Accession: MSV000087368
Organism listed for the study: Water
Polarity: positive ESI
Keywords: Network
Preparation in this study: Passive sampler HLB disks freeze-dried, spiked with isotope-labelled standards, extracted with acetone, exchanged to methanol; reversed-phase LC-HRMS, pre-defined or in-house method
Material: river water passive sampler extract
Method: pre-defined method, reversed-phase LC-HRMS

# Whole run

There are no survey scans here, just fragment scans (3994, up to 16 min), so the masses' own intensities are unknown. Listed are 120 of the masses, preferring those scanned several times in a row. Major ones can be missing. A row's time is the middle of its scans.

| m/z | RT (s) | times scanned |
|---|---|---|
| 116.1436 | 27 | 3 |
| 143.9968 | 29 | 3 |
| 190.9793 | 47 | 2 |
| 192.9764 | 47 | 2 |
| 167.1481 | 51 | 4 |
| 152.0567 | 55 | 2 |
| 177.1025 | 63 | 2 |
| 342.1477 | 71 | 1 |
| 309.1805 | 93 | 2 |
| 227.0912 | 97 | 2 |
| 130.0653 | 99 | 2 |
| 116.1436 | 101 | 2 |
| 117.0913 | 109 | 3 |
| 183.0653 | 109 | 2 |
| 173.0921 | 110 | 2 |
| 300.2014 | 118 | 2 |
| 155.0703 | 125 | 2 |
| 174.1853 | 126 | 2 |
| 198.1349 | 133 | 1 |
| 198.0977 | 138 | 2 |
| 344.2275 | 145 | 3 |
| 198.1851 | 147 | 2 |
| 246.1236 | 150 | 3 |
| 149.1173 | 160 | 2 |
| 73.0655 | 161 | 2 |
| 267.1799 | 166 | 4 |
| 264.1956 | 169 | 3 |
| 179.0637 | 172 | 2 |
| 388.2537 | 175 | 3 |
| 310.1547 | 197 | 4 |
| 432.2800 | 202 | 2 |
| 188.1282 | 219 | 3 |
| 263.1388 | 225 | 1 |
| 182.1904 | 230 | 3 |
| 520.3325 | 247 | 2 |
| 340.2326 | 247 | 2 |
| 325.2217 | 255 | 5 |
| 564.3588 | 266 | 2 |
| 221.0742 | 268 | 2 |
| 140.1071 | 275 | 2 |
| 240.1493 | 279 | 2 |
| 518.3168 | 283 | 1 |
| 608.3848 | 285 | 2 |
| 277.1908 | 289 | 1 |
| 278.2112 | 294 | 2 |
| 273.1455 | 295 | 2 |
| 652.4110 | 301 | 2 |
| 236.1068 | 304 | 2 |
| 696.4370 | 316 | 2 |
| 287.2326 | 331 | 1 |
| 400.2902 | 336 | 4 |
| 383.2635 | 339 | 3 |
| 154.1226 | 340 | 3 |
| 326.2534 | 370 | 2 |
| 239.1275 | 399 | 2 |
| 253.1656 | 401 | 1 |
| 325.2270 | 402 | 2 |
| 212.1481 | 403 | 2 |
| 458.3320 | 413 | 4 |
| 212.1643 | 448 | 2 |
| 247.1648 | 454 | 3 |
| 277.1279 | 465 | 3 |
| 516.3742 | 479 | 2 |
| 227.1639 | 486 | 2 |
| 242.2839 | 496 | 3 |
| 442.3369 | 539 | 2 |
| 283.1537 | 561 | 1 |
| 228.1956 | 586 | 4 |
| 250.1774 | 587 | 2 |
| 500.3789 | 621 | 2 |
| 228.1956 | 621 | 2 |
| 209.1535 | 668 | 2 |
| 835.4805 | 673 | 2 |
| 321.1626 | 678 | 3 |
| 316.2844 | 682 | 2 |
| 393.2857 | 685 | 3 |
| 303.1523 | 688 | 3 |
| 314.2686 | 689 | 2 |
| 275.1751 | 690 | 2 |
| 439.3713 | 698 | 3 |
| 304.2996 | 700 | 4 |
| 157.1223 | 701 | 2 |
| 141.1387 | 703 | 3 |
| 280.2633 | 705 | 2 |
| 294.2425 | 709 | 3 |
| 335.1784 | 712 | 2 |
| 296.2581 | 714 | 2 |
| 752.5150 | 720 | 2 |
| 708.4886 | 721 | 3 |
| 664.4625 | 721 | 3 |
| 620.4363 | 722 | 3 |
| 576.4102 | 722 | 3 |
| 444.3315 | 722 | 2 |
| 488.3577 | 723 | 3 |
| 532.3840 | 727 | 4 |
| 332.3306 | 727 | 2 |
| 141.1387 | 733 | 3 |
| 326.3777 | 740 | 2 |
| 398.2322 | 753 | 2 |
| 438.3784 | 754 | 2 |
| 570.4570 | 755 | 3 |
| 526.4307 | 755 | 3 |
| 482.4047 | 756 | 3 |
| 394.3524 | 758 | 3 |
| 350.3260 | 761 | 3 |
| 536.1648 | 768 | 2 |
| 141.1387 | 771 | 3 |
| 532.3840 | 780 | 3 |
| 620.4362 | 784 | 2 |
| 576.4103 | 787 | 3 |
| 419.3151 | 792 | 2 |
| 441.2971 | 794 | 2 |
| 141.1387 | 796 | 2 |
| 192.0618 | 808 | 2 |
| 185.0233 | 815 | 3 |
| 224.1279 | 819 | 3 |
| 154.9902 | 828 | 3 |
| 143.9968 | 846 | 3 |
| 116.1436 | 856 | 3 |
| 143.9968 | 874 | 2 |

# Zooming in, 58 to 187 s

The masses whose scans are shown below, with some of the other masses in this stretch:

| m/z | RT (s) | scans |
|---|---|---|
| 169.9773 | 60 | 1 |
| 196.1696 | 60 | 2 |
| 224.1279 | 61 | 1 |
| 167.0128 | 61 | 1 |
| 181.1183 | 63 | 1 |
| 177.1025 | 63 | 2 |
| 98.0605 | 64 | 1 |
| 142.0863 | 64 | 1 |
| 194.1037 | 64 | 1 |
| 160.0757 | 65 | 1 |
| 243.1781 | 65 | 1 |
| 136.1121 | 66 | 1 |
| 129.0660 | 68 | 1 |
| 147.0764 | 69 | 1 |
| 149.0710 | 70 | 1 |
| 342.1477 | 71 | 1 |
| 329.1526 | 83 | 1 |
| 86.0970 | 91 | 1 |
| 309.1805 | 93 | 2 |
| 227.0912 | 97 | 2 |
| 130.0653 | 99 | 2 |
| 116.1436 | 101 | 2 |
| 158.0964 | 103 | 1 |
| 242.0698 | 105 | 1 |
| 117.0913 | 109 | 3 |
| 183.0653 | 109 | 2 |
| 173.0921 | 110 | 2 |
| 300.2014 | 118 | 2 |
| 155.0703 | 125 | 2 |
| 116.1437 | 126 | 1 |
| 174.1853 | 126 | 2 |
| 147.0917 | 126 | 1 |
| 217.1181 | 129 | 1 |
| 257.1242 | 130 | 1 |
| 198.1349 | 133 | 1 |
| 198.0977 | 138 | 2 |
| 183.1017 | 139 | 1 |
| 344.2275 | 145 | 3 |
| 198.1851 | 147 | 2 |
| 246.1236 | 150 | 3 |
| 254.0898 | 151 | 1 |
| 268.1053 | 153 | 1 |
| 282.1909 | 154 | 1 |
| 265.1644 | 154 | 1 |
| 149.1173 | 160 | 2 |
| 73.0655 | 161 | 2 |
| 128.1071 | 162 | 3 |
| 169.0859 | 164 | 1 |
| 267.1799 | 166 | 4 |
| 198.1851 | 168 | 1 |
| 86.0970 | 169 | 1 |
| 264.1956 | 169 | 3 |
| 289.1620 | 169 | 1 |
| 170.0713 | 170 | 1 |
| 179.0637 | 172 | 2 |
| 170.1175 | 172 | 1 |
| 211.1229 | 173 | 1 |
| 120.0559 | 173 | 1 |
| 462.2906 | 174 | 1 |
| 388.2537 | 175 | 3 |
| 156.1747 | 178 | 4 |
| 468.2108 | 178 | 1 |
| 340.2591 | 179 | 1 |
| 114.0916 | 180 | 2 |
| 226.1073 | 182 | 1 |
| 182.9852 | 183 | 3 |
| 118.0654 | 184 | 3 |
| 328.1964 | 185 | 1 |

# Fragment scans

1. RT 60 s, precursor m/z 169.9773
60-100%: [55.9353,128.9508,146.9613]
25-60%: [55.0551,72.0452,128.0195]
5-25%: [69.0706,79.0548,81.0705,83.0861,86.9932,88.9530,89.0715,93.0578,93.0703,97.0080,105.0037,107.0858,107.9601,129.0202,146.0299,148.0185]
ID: Reads as iron adduct ion (FeC4H6N2O2+).

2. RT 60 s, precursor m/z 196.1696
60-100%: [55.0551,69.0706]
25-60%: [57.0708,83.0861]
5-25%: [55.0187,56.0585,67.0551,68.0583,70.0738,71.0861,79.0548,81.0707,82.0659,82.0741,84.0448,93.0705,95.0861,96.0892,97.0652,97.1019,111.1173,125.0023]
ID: Ion formula C12H22NO+; adduct and structure open.
Peak formulas, by exact mass:
- 111.1173 C8H15+ (loss of C4H7NO)
- 97.1019 C7H13+ (loss of C5H9NO)
- 97.0652 C6H9O+ (loss of C6H13N)
- 95.0861 C7H11+
- 93.0705 C7H9+
- 84.0448 C4H6NO+
- 83.0861 C6H11+
- 82.0659 C5H8N+
- 81.0707 C6H9+
- 79.0548 C6H7+
- 71.0861 C5H11+
- 69.0706 C5H9+
- 67.0551 C5H7+
- 57.0708 C4H9+
- 55.0551 C4H7+
- 55.0187 C3H3O+

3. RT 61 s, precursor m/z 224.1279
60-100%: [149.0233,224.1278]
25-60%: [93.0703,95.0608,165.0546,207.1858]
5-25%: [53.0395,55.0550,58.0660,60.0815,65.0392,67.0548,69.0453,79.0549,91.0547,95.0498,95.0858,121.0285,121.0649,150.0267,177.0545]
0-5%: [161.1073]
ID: Tentative composition C12H18NO3+.

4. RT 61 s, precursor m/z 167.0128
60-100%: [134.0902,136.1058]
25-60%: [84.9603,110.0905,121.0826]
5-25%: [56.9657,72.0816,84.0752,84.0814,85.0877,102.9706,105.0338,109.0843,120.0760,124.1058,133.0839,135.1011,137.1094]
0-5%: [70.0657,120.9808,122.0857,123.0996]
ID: Reads as inorganic or metal-containing ion. A better scan would help confirm this.

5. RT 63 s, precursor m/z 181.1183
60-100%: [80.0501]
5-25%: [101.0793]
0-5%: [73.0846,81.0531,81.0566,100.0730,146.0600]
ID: Ranked ion formulas (unconfirmed): C6H17N2O4+, score 0.22. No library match.

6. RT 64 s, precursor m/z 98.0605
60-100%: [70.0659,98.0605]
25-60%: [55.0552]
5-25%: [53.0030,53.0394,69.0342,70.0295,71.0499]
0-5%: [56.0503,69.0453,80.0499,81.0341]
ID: Mass differences fit HCN to 71.0499, CO to 70.0659, C2H4 to 70.0295, HNCO to 55.0552. Formula: undetermined. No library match.

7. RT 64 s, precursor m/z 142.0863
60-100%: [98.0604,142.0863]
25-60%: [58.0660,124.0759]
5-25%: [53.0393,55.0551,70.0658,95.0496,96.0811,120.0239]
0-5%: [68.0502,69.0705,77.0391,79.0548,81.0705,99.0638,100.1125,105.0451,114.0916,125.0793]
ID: Ion C7H12NO2+, likely [M+H]+ of C7H11NO2; structure open.
Peak formulas, by exact mass:
- 142.0863 C7H12NO2+ (precursor)
- 124.0759 C7H10NO+ (loss of H2O)
- 114.0916 C6H12NO+ (loss of CO)
- 98.0604 C5H8NO+ (loss of C2H4O)
- 96.0811 C6H10N+ (loss of CH2O2)
- 95.0496 C6H7O+ (loss of CH5NO)
- 81.0705 C6H9+ (loss of CH3NO2)
- 79.0548 C6H7+ (loss of CH5NO2)
- 70.0658 C4H8N+ (loss of C3H4O2)
- 68.0502 C4H6N+ (loss of C3H6O2)
- 58.0660 C3H8N+ (loss of C4H4O2)
- 55.0551 C4H7+ (loss of C3H5NO2)
- 53.0393 C4H5+ (loss of C3H7NO2)

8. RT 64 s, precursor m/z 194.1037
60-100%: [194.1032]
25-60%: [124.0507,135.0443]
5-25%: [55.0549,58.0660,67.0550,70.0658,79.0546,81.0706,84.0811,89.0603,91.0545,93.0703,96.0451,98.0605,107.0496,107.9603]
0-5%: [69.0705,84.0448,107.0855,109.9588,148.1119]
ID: Tentative composition C8H12N5O+. This spectrum alone may not be enough to confirm it.
Peak formulas, by exact mass:
- 194.1032 C8H12N5O+ (precursor)
- 124.0507 C5H6N3O+ (loss of C3H6N2)
- 98.0605 C5H8NO+ (loss of C3H4N4)
- 96.0451 C5H6NO+ (loss of C3H6N4)
- 84.0811 C5H10N+
- 84.0448 C4H6NO+
- 70.0658 C4H8N+
- 69.0705 C5H9+
- 67.0550 C5H7+
- 58.0660 C3H8N+
- 55.0549 C4H7+

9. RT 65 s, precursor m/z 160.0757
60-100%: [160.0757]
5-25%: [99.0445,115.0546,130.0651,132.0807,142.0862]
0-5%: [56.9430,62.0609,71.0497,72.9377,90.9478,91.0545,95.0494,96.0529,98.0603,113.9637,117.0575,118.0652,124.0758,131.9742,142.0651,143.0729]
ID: Ion C10H10NO+, likely [M+H]+ of C10H9NO; structure open.
Peak formulas, by exact mass:
- 160.0757 C10H10NO+ (precursor)
- 143.0729 C10H9N+•
- 142.0651 C10H8N+ (loss of H2O)
- 132.0807 C9H10N+ (loss of CO)
- 130.0651 C9H8N+ (loss of CH2O)
- 118.0652 C8H8N+ (loss of C2H2O)
- 117.0575 C8H7N+•
- 115.0546 C9H7+ (loss of CH3NO)
- 95.0494 C6H7O+ (loss of C4H3N)
- 91.0545 C7H7+ (loss of C3H3NO)
- 71.0497 C4H7O+ (loss of C6H3N)

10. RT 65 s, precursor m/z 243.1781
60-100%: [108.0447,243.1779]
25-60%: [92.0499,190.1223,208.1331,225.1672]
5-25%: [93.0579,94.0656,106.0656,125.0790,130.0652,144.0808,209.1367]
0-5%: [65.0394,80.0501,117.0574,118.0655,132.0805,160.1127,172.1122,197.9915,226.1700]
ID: Mass differences fit H2O to 225.1672. Formula: undetermined. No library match.

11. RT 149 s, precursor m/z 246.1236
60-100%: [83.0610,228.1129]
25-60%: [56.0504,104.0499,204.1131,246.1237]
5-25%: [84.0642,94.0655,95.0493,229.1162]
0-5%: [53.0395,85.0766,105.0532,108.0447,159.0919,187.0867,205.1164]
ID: C13H15N3O2, seen as [M+H]+. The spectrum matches 4-Acetamidoantipyrine, CC(=O)Nc1c(C)n(C)n(-c2ccccc2)c1=O (MSI level 2). Class: Organoheterocyclic compounds > Azoles.
Peak formulas, by exact mass:
- 246.1237 C13H16N3O2+ (precursor)
- 228.1129 C13H14N3O+ (loss of H2O)
- 204.1131 C11H14N3O+ (loss of C2H2O)
- 187.0867 C11H11N2O+ (piece *c1c(C)n(C)n(-c2ccccc2)c1=O)
- 159.0919 C10H11N2+ (loss of C3H5NO2)
- 104.0499 C7H6N+
- 95.0493 C6H7O+
- 94.0655 C6H8N+
- 85.0766 C4H9N2+
- 83.0610 C4H7N2+
- 56.0504 C3H6N+

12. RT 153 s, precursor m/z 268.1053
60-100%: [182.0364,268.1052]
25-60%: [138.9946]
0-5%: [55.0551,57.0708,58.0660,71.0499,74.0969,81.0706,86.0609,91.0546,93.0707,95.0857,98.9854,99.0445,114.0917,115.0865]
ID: Elutes with scan 11, and the two masses fit one molecule, C13H15N3O2, as [M+H]+ there and [M+Na]+ here. That would make the ion C13H15N3NaO2+.

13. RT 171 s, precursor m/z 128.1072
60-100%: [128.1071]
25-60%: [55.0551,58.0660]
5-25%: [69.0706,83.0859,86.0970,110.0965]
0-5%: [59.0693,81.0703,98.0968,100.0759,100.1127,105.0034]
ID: Ion C7H14NO+, likely [M+H]+ of C7H13NO; structure open.
Ranked candidates for C7H13NO [M+H]+:
- 0.07 azepane-1-carbaldehyde, O=CN1CCCCCC1
- 0.03 azocan-2-one, O=C1CCCCCCN1
- 0.90 something else
Peak formulas, by exact mass:
- 128.1071 C7H14NO+ (precursor)
- 110.0965 C7H12N+ (loss of H2O)
- 100.1127 C6H14N+ (loss of CO)
- 100.0759 C5H10NO+ (loss of C2H4)
- 98.0968 C6H12N+ (loss of CH2O)
- 86.0970 C5H12N+ (loss of C2H2O)
- 83.0859 C6H11+ (loss of CH3NO)
- 81.0703 C6H9+ (loss of CH5NO)
- 69.0706 C5H9+ (loss of C2H5NO)
- 58.0660 C3H8N+ (loss of C4H6O)
- 55.0551 C4H7+ (loss of C3H7NO)

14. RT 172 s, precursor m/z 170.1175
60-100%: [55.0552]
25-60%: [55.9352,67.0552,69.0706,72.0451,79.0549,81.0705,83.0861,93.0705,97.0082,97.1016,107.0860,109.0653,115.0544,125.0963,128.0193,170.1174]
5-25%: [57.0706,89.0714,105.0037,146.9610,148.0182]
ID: Ion C9H16NO2+, likely [M+H]+ of C9H15NO2; structure open.
Peak formulas, by exact mass:
- 170.1174 C9H16NO2+ (precursor)
- 125.0963 C8H13O+ (loss of CH3NO)
- 109.0653 C7H9O+ (loss of C2H7NO)
- 107.0860 C8H11+ (loss of CH5NO2)
- 97.1016 C7H13+ (loss of C2H3NO2)
- 93.0705 C7H9+ (loss of C2H7NO2)
- 83.0861 C6H11+ (loss of C3H5NO2)
- 81.0705 C6H9+ (loss of C3H7NO2)
- 79.0549 C6H7+ (loss of C3H9NO2)
- 72.0451 C3H6NO+ (loss of C6H10O)
- 69.0706 C5H9+
- 67.0552 C5H7+
- 57.0706 C4H9+
- 55.0552 C4H7+

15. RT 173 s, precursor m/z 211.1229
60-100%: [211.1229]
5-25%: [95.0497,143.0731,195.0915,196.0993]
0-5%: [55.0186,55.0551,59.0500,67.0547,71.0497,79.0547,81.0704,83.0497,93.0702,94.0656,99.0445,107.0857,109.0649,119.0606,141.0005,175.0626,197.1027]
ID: Tentative composition C14H15N2+.
Peak formulas, by exact mass:
- 211.1229 C14H15N2+ (precursor)
- 196.0993 C13H12N2+•
- 195.0915 C13H11N2+ (loss of CH4)
- 143.0731 C10H9N+•
- 119.0606 C7H7N2+ (loss of C7H8)
- 107.0857 C8H11+
- 94.0656 C6H8N+
- 93.0702 C7H9+
- 81.0704 C6H9+
- 79.0547 C6H7+
- 67.0547 C5H7+
- 55.0551 C4H7+

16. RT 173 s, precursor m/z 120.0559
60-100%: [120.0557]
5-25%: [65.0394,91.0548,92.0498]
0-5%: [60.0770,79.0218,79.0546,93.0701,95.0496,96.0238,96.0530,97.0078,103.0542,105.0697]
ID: Tentatively Benzotriazole, c1ccc2n[nH]nc2c1 (C6H5N3, [M+H]+). This spectrum alone may not be enough to confirm it.
Ranked candidates for C6H5N3 [M+H]+:
- 0.58 Benzotriazole, c1ccc2n[nH]nc2c1
- 0.42 something else
Peak formulas, by exact mass:
- 120.0557 C6H6N3+ (precursor)
- 65.0394 C5H5+ (loss of CHN3)

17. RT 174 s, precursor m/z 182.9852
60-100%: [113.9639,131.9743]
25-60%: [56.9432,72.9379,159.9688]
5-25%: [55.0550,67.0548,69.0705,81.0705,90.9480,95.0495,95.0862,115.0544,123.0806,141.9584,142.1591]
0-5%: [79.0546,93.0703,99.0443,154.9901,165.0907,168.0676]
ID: Formula: undetermined. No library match.

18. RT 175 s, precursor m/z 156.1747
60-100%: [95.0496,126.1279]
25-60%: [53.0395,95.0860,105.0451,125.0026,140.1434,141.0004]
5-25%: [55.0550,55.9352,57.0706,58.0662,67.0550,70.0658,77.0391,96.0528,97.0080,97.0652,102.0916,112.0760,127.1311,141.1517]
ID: Tentative composition C10H22N+. Some main peaks are unassigned, so the spectrum may be mixed.

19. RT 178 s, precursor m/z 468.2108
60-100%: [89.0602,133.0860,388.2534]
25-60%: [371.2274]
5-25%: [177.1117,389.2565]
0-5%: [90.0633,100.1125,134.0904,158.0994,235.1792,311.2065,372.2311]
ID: Tentatively O=S(=O)(O)OCCOCCOCCOCCOCCOCCOCCOCCO (C16H34O12S, [M+NH4]+). Likely class: Organic sulfuric acids and derivatives.
Ranked candidates for C16H34O12S [M+NH4]+:
- 0.63 O=S(=O)(O)OCCOCCOCCOCCOCCOCCOCCOCCO
- 0.37 something else
Peak formulas, by exact mass:
- 371.2274 C16H35O9+ (loss of H3NO3S)
- 177.1117 C8H17O4+
- 133.0860 C6H13O3+
- 89.0602 C4H9O2+

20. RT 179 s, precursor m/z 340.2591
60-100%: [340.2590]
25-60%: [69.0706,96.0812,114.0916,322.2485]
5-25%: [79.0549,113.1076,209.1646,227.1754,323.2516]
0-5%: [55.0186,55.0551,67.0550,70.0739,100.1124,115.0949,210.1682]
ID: Ion formula C18H34N3O3+; adduct and structure open. Likely class: Lactams.
Peak formulas, by exact mass:
- 340.2590 C18H34N3O3+ (precursor)
- 227.1754 C12H23N2O2+
- 209.1646 C12H21N2O+
- 114.0916 C6H12NO+
- 113.1076 C6H13N2+
- 100.1124 C6H14N+
- 96.0812 C6H10N+
- 79.0549 C6H7+
- 69.0706 C5H9+
- 55.0551 C4H7+

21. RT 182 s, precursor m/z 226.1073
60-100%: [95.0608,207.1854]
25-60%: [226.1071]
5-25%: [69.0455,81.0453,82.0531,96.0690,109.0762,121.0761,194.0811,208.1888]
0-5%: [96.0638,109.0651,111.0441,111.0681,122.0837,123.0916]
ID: Tentative composition C11H16NO4+. This spectrum alone may not be enough to confirm it. Some main peaks are unassigned, so the spectrum may be mixed.

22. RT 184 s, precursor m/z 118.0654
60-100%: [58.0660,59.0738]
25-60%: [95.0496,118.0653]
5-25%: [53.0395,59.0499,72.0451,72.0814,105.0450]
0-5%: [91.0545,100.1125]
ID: Ion formula C8H8N+; adduct and structure open.

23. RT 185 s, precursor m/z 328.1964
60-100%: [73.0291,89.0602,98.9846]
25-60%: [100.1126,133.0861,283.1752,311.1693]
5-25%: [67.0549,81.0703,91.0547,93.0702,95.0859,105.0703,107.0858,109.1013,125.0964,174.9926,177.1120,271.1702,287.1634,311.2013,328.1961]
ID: Tentative composition C13H30NO8+.
Peak formulas, by exact mass:
- 328.1961 C13H30NO8+ (precursor)
- 283.1752 C12H27O7+ (loss of CH3NO)
- 177.1120 C8H17O4+
- 133.0861 C6H13O3+
- 125.0964 C8H13O+
- 109.1013 C8H13+
- 107.0858 C8H11+
- 105.0703 C8H9+
- 95.0859 C7H11+
- 93.0702 C7H9+
- 91.0547 C7H7+
- 89.0602 C4H9O2+
- 81.0703 C6H9+
- 73.0291 C3H5O2+
- 67.0549 C5H7+

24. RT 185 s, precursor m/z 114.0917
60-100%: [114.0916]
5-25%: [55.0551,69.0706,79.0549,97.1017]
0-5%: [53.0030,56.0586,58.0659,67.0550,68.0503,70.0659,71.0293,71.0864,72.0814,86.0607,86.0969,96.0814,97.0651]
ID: Tentatively Caprolactam, OC1=NCCCCC1 (C6H11NO, [M+H]+).
Ranked candidates for C6H11NO [M+H]+:
- 0.54 Caprolactam, OC1=NCCCCC1
- 0.07 Cyclohexanone oxime, ON=C1CCCCC1
- 0.39 something else
Peak formulas, by exact mass:
- 114.0916 C6H12NO+ (precursor)
- 97.0651 C6H9O+ (loss of NH3)
- 96.0814 C6H10N+ (loss of H2O)
- 86.0607 C4H8NO+ (loss of C2H4)
- 79.0549 C6H7+ (loss of H2O + NH3)
- 72.0814 C4H10N+ (loss of C2H2O)
- 70.0659 C4H8N+ (loss of C2H4O)
- 69.0706 C5H9+ (loss of CH3NO)
- 68.0503 C4H6N+ (loss of C2H6O)
- 67.0550 C5H7+ (loss of CH5NO)
- 58.0659 C3H8N+ (loss of C3H4O)
- 55.0551 C4H7+ (loss of C2H5NO)

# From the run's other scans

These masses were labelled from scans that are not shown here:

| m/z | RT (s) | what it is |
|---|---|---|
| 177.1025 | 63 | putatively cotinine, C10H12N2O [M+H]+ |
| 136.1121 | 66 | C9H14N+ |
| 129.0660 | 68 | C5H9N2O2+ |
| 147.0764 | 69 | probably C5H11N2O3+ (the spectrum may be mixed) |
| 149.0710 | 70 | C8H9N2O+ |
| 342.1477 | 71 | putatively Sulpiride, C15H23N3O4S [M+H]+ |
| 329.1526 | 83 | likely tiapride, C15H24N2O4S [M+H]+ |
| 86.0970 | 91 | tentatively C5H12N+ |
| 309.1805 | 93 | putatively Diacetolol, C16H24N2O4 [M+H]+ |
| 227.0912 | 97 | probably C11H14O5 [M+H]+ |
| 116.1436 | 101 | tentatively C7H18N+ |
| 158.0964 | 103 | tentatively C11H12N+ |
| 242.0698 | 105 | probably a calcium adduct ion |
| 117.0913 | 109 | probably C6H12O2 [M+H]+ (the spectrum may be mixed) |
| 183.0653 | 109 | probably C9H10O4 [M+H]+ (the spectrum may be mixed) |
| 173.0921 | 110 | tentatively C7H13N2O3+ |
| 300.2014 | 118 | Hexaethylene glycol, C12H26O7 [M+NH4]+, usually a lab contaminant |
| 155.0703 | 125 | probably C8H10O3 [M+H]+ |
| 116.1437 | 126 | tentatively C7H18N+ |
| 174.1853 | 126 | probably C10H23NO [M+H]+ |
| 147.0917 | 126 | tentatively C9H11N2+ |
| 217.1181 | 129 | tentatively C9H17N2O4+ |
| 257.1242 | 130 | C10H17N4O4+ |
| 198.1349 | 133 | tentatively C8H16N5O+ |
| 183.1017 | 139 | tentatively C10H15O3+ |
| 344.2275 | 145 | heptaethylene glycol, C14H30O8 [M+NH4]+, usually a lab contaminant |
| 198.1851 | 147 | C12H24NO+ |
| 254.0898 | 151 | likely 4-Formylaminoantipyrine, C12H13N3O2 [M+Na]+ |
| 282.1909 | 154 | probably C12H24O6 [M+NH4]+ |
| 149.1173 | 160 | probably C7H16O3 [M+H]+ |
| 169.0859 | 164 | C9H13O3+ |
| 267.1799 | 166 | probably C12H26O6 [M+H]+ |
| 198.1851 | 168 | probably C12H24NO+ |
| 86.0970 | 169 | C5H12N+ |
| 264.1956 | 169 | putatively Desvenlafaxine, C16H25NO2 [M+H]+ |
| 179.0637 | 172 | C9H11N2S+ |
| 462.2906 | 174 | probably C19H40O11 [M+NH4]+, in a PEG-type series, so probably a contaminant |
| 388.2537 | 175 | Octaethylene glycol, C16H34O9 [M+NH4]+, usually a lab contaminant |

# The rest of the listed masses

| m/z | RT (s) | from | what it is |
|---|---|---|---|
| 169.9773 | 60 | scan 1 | probably an iron adduct ion |
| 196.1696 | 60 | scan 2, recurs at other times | C12H22NO+ (perhaps background, or a peak's tail) |
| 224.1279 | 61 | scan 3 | tentatively C12H18NO3+ |
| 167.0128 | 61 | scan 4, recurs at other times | probably an inorganic or metal-containing ion (perhaps background, or a peak's tail) |
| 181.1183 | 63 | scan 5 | unlabelled |
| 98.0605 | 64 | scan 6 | unlabelled |
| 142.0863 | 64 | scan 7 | probably C7H11NO2 [M+H]+ |
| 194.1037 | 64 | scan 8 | tentatively C8H12N5O+ |
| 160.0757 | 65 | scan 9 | probably C10H9NO [M+H]+ |
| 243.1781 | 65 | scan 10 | unlabelled |
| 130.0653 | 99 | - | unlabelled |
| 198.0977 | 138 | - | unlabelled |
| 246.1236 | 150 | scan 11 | putatively 4-Acetamidoantipyrine, C13H15N3O2 [M+H]+ |
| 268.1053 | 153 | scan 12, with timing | probably [M+Na]+ of the molecule that gives 246.1236 (putatively 4-Acetamidoantipyrine) |
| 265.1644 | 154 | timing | probably [M+H]+ of the molecule that gives 282.1909 (C12H24O6) |
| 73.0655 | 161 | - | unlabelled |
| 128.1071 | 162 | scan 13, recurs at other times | probably C7H13NO [M+H]+ (perhaps background, or a peak's tail) |
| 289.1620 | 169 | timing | probably [M+Na]+ of the molecule that gives 267.1799 (C12H26O6) |
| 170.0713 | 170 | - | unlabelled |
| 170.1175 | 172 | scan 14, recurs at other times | probably C9H15NO2 [M+H]+ (perhaps background, or a peak's tail) |
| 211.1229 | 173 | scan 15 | tentatively C14H15N2+ |
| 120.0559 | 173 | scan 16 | tentatively Benzotriazole, C6H5N3 [M+H]+, usually a lab contaminant |
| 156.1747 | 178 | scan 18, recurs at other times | tentatively C10H22N+ (the spectrum may be mixed) (perhaps background, or a peak's tail) |
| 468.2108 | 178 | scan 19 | tentatively O=S(=O)(O)OCCOCCOCCOCCOCCOCCOCCOCCO, C16H34O12S [M+NH4]+, usually a lab contaminant |
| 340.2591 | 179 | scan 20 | C18H34N3O3+ |
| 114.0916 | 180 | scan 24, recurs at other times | tentatively Caprolactam, C6H11NO [M+H]+, usually a lab contaminant (perhaps background, or a peak's tail) |
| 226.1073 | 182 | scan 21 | tentatively C11H16NO4+ (the spectrum may be mixed) |
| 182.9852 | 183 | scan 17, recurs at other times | unlabelled (perhaps background, or a peak's tail) |
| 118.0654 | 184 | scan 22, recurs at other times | probably C8H8N+ (perhaps background, or a peak's tail) |
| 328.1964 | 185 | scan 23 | tentatively C13H30NO8+ |

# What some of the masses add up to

- At 150 s, 2 masses probably come from one molecule, putatively 4-Acetamidoantipyrine (C13H15N3O2): 246.1236 [M+H]+ and 268.1053 [M+Na]+.
- At 154 s, 2 masses probably come from one molecule, C12H24O6: 282.1909 [M+NH4]+ and 265.1644 [M+H]+.
- At 166 s, 2 masses probably come from one molecule, C12H26O6: 267.1799 [M+H]+ and 289.1620 [M+Na]+.